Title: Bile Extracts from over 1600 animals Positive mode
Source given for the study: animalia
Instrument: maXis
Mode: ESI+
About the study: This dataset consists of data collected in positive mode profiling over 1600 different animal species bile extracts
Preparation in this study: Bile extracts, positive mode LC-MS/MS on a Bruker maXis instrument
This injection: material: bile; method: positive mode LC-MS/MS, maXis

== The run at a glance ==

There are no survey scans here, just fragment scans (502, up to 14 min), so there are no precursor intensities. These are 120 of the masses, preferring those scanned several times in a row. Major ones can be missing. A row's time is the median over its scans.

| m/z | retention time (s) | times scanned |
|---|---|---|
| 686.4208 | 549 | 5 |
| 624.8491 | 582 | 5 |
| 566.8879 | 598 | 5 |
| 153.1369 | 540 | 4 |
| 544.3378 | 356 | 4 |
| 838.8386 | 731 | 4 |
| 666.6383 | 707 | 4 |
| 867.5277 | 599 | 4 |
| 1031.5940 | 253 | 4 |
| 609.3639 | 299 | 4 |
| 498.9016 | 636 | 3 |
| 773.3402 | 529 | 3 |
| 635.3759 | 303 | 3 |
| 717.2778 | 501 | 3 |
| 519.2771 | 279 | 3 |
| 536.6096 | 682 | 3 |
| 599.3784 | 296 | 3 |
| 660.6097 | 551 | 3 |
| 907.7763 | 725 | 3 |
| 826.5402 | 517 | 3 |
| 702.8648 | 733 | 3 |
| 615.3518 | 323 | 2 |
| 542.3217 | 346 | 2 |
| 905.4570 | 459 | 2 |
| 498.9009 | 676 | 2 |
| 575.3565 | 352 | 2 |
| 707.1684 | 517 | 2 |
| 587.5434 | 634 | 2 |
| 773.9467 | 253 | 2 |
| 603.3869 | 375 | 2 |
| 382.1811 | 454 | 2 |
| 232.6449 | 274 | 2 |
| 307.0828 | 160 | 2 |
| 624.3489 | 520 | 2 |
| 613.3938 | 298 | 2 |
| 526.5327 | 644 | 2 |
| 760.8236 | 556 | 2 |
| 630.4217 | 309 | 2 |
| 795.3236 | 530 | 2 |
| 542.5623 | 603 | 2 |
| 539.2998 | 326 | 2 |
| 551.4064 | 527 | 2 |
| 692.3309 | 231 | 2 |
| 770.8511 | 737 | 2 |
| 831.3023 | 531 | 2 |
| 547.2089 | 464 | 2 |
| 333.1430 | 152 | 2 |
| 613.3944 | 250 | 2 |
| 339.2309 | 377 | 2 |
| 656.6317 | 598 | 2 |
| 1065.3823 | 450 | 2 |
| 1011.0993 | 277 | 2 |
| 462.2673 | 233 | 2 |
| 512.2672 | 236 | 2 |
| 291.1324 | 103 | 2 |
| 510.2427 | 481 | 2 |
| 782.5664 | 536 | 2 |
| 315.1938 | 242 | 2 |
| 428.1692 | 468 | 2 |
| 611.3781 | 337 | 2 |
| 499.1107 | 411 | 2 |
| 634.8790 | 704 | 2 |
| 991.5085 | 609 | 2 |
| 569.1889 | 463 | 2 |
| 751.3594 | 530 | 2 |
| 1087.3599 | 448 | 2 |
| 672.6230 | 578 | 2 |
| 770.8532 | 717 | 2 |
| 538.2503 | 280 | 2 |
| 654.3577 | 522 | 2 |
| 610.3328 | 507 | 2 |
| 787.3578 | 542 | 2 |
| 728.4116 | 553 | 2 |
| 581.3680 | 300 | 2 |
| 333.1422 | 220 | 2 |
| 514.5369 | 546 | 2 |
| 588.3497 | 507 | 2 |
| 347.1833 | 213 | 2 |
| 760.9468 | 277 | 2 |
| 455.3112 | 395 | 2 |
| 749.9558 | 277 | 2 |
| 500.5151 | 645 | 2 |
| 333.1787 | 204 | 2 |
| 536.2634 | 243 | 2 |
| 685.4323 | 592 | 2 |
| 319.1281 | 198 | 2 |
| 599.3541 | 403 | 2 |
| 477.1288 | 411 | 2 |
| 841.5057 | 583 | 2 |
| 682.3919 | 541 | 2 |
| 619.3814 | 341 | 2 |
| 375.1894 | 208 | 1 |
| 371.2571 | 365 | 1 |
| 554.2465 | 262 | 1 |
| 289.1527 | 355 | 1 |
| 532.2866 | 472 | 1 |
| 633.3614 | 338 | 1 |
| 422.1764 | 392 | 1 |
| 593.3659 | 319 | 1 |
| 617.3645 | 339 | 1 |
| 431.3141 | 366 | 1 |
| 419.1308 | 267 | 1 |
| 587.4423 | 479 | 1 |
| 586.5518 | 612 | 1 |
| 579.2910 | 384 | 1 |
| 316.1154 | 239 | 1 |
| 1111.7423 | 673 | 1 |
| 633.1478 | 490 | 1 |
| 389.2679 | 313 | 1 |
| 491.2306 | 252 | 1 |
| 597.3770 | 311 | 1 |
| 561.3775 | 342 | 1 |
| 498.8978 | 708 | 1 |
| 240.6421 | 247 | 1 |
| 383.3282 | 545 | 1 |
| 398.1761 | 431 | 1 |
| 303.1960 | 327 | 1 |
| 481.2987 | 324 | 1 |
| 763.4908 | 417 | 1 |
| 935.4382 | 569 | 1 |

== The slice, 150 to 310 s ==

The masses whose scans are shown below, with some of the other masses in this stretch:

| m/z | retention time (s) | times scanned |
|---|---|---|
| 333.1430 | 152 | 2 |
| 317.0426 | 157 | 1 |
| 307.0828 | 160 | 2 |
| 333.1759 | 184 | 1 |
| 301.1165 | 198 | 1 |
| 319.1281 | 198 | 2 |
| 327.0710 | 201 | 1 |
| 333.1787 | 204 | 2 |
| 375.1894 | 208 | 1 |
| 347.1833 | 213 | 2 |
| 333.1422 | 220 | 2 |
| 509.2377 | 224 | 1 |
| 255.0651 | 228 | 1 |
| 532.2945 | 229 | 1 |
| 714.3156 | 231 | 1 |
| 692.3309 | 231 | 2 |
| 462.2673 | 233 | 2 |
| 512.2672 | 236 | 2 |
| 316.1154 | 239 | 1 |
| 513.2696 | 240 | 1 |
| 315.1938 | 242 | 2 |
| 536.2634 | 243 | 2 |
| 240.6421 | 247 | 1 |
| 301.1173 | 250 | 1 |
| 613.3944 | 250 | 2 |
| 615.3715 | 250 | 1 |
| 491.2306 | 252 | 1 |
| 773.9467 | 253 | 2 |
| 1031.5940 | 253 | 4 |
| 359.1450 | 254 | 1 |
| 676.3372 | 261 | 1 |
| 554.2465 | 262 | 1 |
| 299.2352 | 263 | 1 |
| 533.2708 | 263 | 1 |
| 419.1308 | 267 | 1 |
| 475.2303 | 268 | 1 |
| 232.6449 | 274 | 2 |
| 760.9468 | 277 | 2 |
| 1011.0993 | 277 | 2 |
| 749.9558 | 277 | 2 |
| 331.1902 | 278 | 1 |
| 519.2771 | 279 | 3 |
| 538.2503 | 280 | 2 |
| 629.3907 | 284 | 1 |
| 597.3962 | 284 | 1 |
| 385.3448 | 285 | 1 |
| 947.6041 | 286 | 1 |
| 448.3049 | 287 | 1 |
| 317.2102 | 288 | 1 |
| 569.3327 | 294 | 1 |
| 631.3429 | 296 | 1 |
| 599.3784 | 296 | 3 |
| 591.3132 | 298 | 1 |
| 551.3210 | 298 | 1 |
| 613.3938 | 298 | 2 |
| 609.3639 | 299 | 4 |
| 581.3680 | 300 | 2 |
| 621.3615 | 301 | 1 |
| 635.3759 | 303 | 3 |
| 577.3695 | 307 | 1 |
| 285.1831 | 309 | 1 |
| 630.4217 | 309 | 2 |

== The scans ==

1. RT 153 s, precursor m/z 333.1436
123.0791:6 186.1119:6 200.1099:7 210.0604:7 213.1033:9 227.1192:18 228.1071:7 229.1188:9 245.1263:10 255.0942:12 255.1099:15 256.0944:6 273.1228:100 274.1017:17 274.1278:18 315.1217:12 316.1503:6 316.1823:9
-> Ion formula probably C17H21N2O5+.
Fragment ions:
- 273.1228 = C15H17N2O3+ (C2H4O2 lost)
- 256.0944 = C15H14NO3+ (C2H7NO2 lost)
- 255.1099 = C12H17NO5+•
- 245.1263 = C14H17N2O2+ (C3H4O3 lost)
- 186.1119 = C9H16NO3+ (C8H5NO2 lost)
- 123.0791 = C8H11O+

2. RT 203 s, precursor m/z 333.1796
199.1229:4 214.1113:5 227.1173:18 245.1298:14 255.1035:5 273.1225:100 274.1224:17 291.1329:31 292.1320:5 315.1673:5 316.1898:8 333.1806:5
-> Ion formula probably C18H25N2O4+. A better scan would help confirm this.
Fragment ions:
- 333.1806 = C18H25N2O4+ (precursor)
- 315.1673 = C18H23N2O3+ (H2O lost)
- 291.1329 = C15H19N2O4+ (C3H6 lost)
- 273.1225 = C15H17N2O3+ (C3H8O lost)
- 227.1173 = C14H15N2O+ (C4H10O3 lost)
- 199.1229 = C13H15N2+ (C5H10O4 lost)

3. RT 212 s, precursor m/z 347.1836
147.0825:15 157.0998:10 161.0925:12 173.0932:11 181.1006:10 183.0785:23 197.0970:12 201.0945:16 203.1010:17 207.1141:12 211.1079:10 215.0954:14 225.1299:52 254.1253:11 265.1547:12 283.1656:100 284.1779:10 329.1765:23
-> Ion formula probably C20H27O5+. Much of the strong signal is not assigned to this ion.

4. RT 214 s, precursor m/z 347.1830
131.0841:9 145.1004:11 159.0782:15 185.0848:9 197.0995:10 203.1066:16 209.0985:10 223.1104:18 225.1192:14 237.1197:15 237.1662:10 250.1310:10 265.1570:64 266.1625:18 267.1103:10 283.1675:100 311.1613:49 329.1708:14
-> Ion formula probably C20H27O5+. A better scan would help confirm this.
Fragment ions:
- 311.1613 = C20H23O3+ (2 H2O lost)
- 283.1675 = C19H23O2+ (CH2O2 + H2O lost)
- 265.1570 = C19H21O+
- 203.1066 = C13H15O2+ (C7H12O3 lost)
- 145.1004 = C11H13+
- 131.0841 = C10H11+

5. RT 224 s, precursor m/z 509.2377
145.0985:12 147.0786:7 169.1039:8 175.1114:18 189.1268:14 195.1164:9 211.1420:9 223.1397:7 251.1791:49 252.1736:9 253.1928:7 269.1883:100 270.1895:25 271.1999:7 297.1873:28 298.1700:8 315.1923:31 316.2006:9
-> Likely formula C26H36O10 ([M+H]+, ion C26H37O10+).
Fragment ions:
- 315.1923 = C20H27O3+ (C6H10O7 lost)
- 269.1883 = C19H25O+
- 253.1928 = C19H25+
- 251.1791 = C19H23+
- 195.1164 = C15H15+
- 189.1268 = C13H17O+
- 175.1114 = C12H15O+

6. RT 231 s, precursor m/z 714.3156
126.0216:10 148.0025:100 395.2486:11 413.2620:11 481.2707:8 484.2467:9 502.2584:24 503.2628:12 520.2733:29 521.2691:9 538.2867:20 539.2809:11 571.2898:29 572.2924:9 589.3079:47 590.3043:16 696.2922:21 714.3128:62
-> Likely formula C32H53NO13S ([M+Na]+, ion C32H53NNaO13S+). Class: Steroids and steroid derivatives. Another ion of the same compound would help confirm this.
Fragment ions:
- 714.3128 = C32H53NNaO13S+ (precursor)
- 413.2620 = C24H38NaO4+
- 126.0216 = C2H8NO3S+

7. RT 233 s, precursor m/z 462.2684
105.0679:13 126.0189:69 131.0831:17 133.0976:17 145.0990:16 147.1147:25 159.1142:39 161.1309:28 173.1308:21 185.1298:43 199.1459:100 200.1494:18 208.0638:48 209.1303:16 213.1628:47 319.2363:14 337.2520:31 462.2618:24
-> Ion formula probably C26H40NO4S+. A better scan would help confirm this.

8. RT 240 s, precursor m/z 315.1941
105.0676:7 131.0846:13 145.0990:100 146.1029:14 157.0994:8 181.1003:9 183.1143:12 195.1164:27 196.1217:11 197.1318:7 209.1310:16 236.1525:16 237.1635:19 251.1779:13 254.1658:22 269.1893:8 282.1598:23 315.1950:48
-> Likely CC(C)(O)c1ccc2c(c1)C(O)CC1C(C)(C(=O)O)CCCC21C (C20H28O4, [M+H-H2O]+).

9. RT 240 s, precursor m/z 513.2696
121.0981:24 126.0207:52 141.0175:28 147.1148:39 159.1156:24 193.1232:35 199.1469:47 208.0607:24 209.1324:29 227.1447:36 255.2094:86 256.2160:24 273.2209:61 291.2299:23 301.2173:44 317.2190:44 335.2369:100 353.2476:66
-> Ion formula probably C26H42NO7S+. The selected precursor is its M+1 isotope peak.

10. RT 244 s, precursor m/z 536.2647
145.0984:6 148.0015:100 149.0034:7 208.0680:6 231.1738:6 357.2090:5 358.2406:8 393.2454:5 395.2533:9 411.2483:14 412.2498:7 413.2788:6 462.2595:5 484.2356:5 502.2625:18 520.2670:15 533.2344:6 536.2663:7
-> Likely formula C26H43NO7S ([M+Na]+, ion C26H43NNaO7S+).
Candidates for C26H43NO7S [M+Na]+, with the chance of each:
- 7-oxo-taurodeoxycholate, CC(CCC(=O)NCCS(=O)(=O)O)C1CCC2C3C(=O)CC4CC(O)CCC4(C)C3CC(O)C12C (0.20)
- CC(CCC(=O)NCCS(=O)(=O)O)C1CCC2C3C(=O)C(O)C4CC(O)CCC4(C)C3CCC12C (in silico) (0.04)
- not listed (0.76)
Fragment ions:
- 536.2663 = C26H43NNaO7S+ (precursor)
- 484.2356 = C24H38NO7S+ (C2H5Na lost)
- 411.2483 = C24H36NaO4+ (C2H7NO3S lost)
- 395.2533 = C24H36NaO3+ (C2H7NO4S lost)
- 393.2454 = C23H37O3S+ (C3H6NNaO4 lost)
- 358.2406 = C19H36NO3S+ (C7H7NaO4 lost)
- 357.2090 = C19H33O4S+ (C7H10NNaO3 lost)
- 231.1738 = C16H23O+

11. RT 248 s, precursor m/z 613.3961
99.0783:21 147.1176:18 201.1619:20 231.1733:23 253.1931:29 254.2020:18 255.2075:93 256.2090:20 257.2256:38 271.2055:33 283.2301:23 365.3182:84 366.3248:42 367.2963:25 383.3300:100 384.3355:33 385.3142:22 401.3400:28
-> Ion formula probably C33H57O10+. Class: Steroids and steroid derivatives.
Candidates for C33H56O10 [M+H]+, with the chance of each:
- cholestane-3,7,12,25-tetrol-3-glucuronide, CC(CCCC(C)(C)O)C1CCC2C3C(O)CC4CC(OC5OC(C(=O)O)C(O)C(O)C5O)CCC4(C)C3CC(O)C12C (0.16)
- not listed (0.84)
Fragment ions:
- 401.3400 = C27H45O2+
- 383.3300 = C27H43O+
- 366.3248 = C27H42+•
- 271.2055 = C19H27O+
- 257.2256 = C19H29+
- 254.2020 = C19H26+•
- 253.1931 = C19H25+
- 231.1733 = C16H23O+
- 201.1619 = C15H21+

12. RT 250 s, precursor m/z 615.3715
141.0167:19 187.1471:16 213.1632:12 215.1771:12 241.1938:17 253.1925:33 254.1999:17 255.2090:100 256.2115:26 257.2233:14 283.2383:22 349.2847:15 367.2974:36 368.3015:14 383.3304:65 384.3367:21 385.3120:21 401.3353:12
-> No formula scored well. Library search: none.

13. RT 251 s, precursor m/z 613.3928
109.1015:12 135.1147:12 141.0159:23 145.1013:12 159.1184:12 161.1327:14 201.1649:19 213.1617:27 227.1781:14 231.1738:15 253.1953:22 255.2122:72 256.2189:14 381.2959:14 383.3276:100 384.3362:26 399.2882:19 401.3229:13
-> Likely formula C33H56O10 ([M+H]+, ion C33H57O10+). Class: Steroids and steroid derivatives.
Fragment ions:
- 401.3229 = C23H45O5+
- 384.3362 = C27H44O+•
- 383.3276 = C27H43O+
- 381.2959 = C23H41O4+
- 231.1738 = C16H23O+
- 227.1781 = C17H23+
- 213.1617 = C16H21+
- 145.1013 = C11H13+
- 109.1015 = C8H13+

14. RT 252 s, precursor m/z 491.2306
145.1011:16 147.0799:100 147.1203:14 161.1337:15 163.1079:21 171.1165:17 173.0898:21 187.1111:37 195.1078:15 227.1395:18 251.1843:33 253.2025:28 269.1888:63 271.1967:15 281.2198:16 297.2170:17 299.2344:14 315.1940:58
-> By mass alone: 171.1165 C13H15+, 145.1011 C11H13+. No formula scored well. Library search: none.

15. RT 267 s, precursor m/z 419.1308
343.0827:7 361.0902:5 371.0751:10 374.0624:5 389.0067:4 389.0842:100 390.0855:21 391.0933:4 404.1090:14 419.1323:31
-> [M+H]+ of C21H22O9; a weak lead is 7-Hydroxy-3,3',4',5,6,8-hexamethoxyflavone, COc1ccc(-c2oc3c(OC)c(O)c(OC)c(OC)c3c(=O)c2OC)cc1OC or something close to it.
Fragment ions:
- 419.1323 = C21H23O9+ (precursor)
- 404.1090 = C20H20O9+•
- 389.0842 = C19H17O9+ (C2H6 lost)
- 371.0751 = C19H15O8+
- 361.0902 = C18H17O8+ (C3H6O lost)

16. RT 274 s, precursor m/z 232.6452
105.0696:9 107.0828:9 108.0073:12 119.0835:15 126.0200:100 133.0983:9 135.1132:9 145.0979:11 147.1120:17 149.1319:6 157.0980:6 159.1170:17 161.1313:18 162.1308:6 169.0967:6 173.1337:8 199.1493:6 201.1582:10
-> No formula scored well. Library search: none.

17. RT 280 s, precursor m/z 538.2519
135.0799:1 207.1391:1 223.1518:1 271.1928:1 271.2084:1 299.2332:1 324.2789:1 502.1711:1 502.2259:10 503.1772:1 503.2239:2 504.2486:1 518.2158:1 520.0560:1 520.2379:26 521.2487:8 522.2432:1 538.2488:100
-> Neutral losses: H2O to 520.2379. By mass alone: 135.0799 C9H11O+. Tentative formulas, best first: C27H35F3N3O5+ 0.11. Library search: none.

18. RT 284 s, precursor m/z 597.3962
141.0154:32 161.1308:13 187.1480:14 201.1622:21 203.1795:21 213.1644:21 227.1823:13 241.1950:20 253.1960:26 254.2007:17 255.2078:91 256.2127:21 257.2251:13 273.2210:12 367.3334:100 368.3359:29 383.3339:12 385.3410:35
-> By mass alone: 161.1308 C12H17+. No formula scored well. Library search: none.

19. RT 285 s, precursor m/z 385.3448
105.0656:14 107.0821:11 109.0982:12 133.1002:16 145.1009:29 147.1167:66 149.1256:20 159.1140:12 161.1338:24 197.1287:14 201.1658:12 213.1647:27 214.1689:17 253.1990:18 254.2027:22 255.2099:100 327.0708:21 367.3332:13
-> The ion is C27H45O+.

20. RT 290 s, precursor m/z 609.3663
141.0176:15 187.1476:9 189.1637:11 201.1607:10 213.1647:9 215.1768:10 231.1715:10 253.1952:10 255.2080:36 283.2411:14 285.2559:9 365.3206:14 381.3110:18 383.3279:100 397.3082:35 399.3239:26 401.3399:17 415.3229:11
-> No formula scored well. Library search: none.

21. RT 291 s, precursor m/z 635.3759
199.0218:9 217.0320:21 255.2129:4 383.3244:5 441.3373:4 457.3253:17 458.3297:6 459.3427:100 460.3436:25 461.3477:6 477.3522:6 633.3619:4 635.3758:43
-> Likely formula C33H56O10 ([M+Na]+, ion C33H56NaO10+). Class: Steroids and steroid derivatives.
Candidates for C33H56O10 [M+Na]+, with the chance of each:
- cholestane-3,7,12,25-tetrol-3-glucuronide, CC(CCCC(C)(C)O)C1CCC2C3C(O)CC4CC(OC5OC(C(=O)O)C(O)C(O)C5O)CCC4(C)C3CC(O)C12C (0.17)
- CC(C)CC(CC(C)C1CCC2C3C(O)CC4CC(O)CCC4(C)C3CC(O)C12C)OC1OC(C(=O)O)C(O)C(O)C1O (0.03)
- not listed (0.80)
Fragment ions:
- 635.3758 = C33H56NaO10+ (precursor)
- 477.3522 = C27H50NaO5+ (C6H6O5 lost)
- 459.3427 = C27H48NaO4+ (C6H8O6 lost)
- 457.3253 = C27H46NaO4+ (C6H10O6 lost)
- 383.3244 = C25H44NaO+
- 199.0218 = C8H7O6+

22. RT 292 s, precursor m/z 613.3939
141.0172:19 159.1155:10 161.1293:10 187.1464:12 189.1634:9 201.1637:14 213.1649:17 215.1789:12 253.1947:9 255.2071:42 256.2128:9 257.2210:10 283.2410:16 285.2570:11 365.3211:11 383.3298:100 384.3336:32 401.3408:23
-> Elutes with scan 21, and the two masses fit one molecule, C33H56O10, as [M+Na]+ there and [M+H]+ here. That would make the ion C33H57O10+.
Fragment ions:
- 401.3408 = C27H45O2+
- 383.3298 = C27H43O+
- 285.2570 = C21H33+
- 283.2410 = C21H31+
- 253.1947 = C19H25+
- 215.1789 = C16H23+
- 201.1637 = C15H21+
- 189.1634 = C14H21+
- 187.1464 = C14H19+
- 159.1155 = C12H15+
- 141.0172 = C6H5O4+

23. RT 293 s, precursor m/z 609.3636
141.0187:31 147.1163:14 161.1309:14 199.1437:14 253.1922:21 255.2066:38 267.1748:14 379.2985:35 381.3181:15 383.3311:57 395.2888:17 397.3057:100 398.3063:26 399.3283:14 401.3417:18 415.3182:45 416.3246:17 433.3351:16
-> The ion is C33H53O10+. A better scan would help confirm this.

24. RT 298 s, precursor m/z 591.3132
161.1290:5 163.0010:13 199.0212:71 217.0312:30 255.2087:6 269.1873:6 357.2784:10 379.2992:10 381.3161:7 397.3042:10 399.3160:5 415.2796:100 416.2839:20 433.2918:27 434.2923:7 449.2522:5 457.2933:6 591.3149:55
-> Level 3: C30H48O10 | [M+Na]+ | 23-carboxy-7-hydroxy-24-norcholan-3-yl b-D-glucopyranosiduronic acid or isomer | CC(CCC(=O)O)C1CCC2C3C(O)CC4CC(OC5OC(C(=O)O)C(O)C(O)C5O)CCC4(C)C3CCC12C.
Fragment ions:
- 591.3149 = C30H48NaO10+ (precursor)
- 457.2933 = C28H41O5+
- 449.2522 = C25H37O7+ (C5H11NaO3 lost)
- 415.2796 = C24H40NaO4+ (C6H8O6 lost)
- 357.2784 = C24H37O2+
- 217.0312 = C6H10NaO7+
- 199.0212 = C6H8NaO6+

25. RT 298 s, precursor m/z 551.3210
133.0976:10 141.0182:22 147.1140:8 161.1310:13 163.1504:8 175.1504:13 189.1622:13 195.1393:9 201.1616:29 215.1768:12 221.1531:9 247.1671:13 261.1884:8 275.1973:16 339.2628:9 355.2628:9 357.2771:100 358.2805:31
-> Appears at about the same time as scan 24, and together they fit one molecule, C30H48O10, as [M+Na]+ there and [M+H-H2O]+ here. That would make the ion C30H47O9+.
Fragment ions:
- 357.2771 = C24H37O2+ (C6H10O7 lost)
- 355.2628 = C24H35O2+ (C6H12O7 lost)
- 247.1671 = C16H23O2+
- 221.1531 = C14H21O2+
- 201.1616 = C15H21+
- 189.1622 = C14H21+
- 161.1310 = C12H17+
- 141.0182 = C6H5O4+

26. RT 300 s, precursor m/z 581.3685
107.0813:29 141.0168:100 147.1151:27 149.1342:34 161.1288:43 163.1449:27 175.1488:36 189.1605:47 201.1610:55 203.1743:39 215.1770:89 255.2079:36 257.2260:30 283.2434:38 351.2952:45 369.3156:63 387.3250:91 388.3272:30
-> No formula scored well. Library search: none.

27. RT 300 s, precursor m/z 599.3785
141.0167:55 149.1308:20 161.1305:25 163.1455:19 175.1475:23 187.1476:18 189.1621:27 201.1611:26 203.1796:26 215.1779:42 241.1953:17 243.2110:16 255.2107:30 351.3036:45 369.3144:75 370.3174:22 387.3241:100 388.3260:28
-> Likely formula C32H54O10 ([M+H]+, ion C32H55O10+).
Fragment ions:
- 387.3241 = C26H43O2+
- 369.3144 = C26H41O+
- 255.2107 = C19H27+
- 215.1779 = C16H23+
- 189.1621 = C14H21+
- 187.1476 = C14H19+
- 175.1475 = C13H19+
- 149.1308 = C11H17+
- 141.0167 = C6H5O4+

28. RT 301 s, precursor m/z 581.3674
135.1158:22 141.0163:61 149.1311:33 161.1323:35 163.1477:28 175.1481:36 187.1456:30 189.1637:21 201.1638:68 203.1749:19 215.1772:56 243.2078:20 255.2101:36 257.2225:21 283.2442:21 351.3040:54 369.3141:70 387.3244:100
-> Appears at about the same time as scan 27, and together they fit one molecule, C32H54O10, as [M+H]+ there and [M+H-H2O]+ here. So this ion is probably C32H53O9+.
Fragment ions:
- 387.3244 = C26H43O2+ (C6H10O7 lost)
- 369.3141 = C26H41O+
- 351.3040 = C26H39+
- 255.2101 = C19H27+
- 215.1772 = C16H23+
- 201.1638 = C15H21+
- 189.1637 = C14H21+
- 175.1481 = C13H19+
- 163.1477 = C12H19+
- 161.1323 = C12H17+
- 149.1311 = C11H17+
- 135.1158 = C10H15+

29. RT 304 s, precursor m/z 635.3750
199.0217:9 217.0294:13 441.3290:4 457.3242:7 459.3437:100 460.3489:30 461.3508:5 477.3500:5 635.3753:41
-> Likely formula C33H56O10 ([M+Na]+, ion C33H56NaO10+). Class: Steroids and steroid derivatives.
Candidates for C33H56O10 [M+Na]+, with the chance of each:
- cholestane-3,7,12,25-tetrol-3-glucuronide, CC(CCCC(C)(C)O)C1CCC2C3C(O)CC4CC(OC5OC(C(=O)O)C(O)C(O)C5O)CCC4(C)C3CC(O)C12C (0.17)
- CC(C)CC(CC(C)C1CCC2C3C(O)CC4CC(O)CCC4(C)C3CC(O)C12C)OC1OC(C(=O)O)C(O)C(O)C1O (0.03)
- not listed (0.80)
Fragment ions:
- 635.3753 = C33H56NaO10+ (precursor)
- 477.3500 = C27H50NaO5+ (C6H6O5 lost)
- 457.3242 = C27H46NaO4+ (C6H10O6 lost)
- 199.0217 = C8H7O6+

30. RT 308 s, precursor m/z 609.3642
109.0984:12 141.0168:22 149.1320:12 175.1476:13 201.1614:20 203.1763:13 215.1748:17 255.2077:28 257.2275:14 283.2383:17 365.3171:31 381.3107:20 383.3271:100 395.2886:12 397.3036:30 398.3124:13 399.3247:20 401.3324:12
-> Ion formula probably C33H53O10+. Another ion of the same compound would help confirm this.
Fragment ions:
- 399.3247 = C27H43O2+
- 383.3271 = C27H43O+
- 365.3171 = C27H41+
- 175.1476 = C13H19+
- 149.1320 = C11H17+
- 141.0168 = C6H5O4+

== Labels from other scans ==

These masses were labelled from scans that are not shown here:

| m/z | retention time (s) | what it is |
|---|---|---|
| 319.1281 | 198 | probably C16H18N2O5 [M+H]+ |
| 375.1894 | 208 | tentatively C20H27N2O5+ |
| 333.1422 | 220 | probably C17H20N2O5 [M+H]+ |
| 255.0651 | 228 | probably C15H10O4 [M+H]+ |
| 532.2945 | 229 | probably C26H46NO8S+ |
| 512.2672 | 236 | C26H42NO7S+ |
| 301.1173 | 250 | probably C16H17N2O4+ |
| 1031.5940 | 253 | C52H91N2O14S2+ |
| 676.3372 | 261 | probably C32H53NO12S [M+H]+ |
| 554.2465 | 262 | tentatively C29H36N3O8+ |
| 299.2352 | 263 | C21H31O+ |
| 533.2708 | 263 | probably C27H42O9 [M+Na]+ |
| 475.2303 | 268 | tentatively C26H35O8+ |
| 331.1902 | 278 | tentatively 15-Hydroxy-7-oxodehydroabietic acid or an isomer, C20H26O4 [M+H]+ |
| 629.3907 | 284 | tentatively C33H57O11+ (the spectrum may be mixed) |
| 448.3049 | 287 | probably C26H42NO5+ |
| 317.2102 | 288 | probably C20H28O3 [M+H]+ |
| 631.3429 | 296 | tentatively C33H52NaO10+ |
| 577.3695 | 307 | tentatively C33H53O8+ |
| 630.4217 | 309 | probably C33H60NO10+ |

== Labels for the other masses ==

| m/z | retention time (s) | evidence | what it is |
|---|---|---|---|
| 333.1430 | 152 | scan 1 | tentatively C17H21N2O5+ |
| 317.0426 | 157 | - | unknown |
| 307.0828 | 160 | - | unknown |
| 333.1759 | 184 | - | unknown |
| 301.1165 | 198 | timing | probably [M+H-H2O]+ of the molecule that gives 319.1281 (C16H18N2O5) |
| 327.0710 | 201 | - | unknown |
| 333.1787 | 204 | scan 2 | tentatively C18H25N2O4+ |
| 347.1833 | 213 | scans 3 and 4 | tentatively C20H27O5+ (the spectrum may be mixed) |
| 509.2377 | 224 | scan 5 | probably C26H36O10 [M+H]+ |
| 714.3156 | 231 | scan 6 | probably C32H53NO13S [M+Na]+ |
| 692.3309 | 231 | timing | probably [M+H]+ of the molecule that gives 714.3156 (C32H53NO13S) |
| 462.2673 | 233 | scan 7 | tentatively C26H40NO4S+ |
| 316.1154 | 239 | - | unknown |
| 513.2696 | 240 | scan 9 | perhaps an isotope peak of C26H42NO7S+ |
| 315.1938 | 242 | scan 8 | likely CC(C)(O)c1ccc2c(c1)C(O)CC1C(C)(C(=O)O)CCCC21C, C20H28O4 [M+H-H2O]+ |
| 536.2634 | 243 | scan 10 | probably C26H43NO7S [M+Na]+ |
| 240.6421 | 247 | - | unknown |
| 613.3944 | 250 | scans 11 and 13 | probably C33H56O10 [M+H]+ |
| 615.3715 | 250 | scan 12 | unknown |
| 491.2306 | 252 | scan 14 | unknown |
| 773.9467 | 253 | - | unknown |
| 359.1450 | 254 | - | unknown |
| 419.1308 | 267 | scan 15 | tentatively 7-Hydroxy-3,3',4',5,6,8-hexamethoxyflavone or an isomer, C21H22O9 [M+H]+ |
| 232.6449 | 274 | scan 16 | unknown |
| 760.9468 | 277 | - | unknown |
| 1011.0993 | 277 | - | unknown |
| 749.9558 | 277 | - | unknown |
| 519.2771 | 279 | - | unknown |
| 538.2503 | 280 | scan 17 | unknown |
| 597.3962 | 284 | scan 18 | unknown |
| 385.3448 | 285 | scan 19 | probably C27H45O+ |
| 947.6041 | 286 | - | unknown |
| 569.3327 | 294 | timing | probably [M+H]+ of the molecule that gives 591.3132 (C30H48O10) |
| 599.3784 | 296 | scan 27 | probably C32H54O10 [M+H]+ |
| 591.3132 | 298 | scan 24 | tentatively 23-carboxy-7-hydroxy-24-norcholan-3-yl b-D-glucopyranosiduronic acid or an isomer, C30H48O10 [M+Na]+ |
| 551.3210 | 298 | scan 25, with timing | probably [M+H-H2O]+ of the molecule that gives 591.3132 (C30H48O10) |
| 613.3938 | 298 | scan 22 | probably C33H56O10 [M+H]+ |
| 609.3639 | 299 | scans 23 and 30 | probably C33H53O10+ |
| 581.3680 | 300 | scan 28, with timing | probably [M+H-H2O]+ of the molecule that gives 599.3784 (C32H54O10) |
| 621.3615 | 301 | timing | probably [M+Na]+ of the molecule that gives 599.3784 (C32H54O10) |
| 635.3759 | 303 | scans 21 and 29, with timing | probably [M+Na]+ of the molecule that gives 613.3938 (C33H56O10) |
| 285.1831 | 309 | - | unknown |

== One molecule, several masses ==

- At 198 s, 2 masses probably come from one molecule, C16H18N2O5: 319.1281 [M+H]+ and 301.1165 [M+H-H2O]+.
- At 231 s, 2 masses probably come from one molecule, C32H53NO13S: 714.3156 [M+Na]+ and 692.3309 [M+H]+.
- At 296 s, 3 masses probably come from one molecule, C32H54O10: 599.3784 [M+H]+, 621.3615 [M+Na]+ and 581.3680 [M+H-H2O]+.
- At 298 s, 3 masses probably come from one molecule, tentatively 23-carboxy-7-hydroxy-24-norcholan-3-yl b-D-glucopyranosiduronic acid or an isomer (C30H48O10): 591.3132 [M+Na]+, 569.3327 [M+H]+ and 551.3210 [M+H-H2O]+.
- At 298 s, 2 masses probably come from one molecule, C33H56O10: 613.3938 [M+H]+ and 635.3759 [M+Na]+.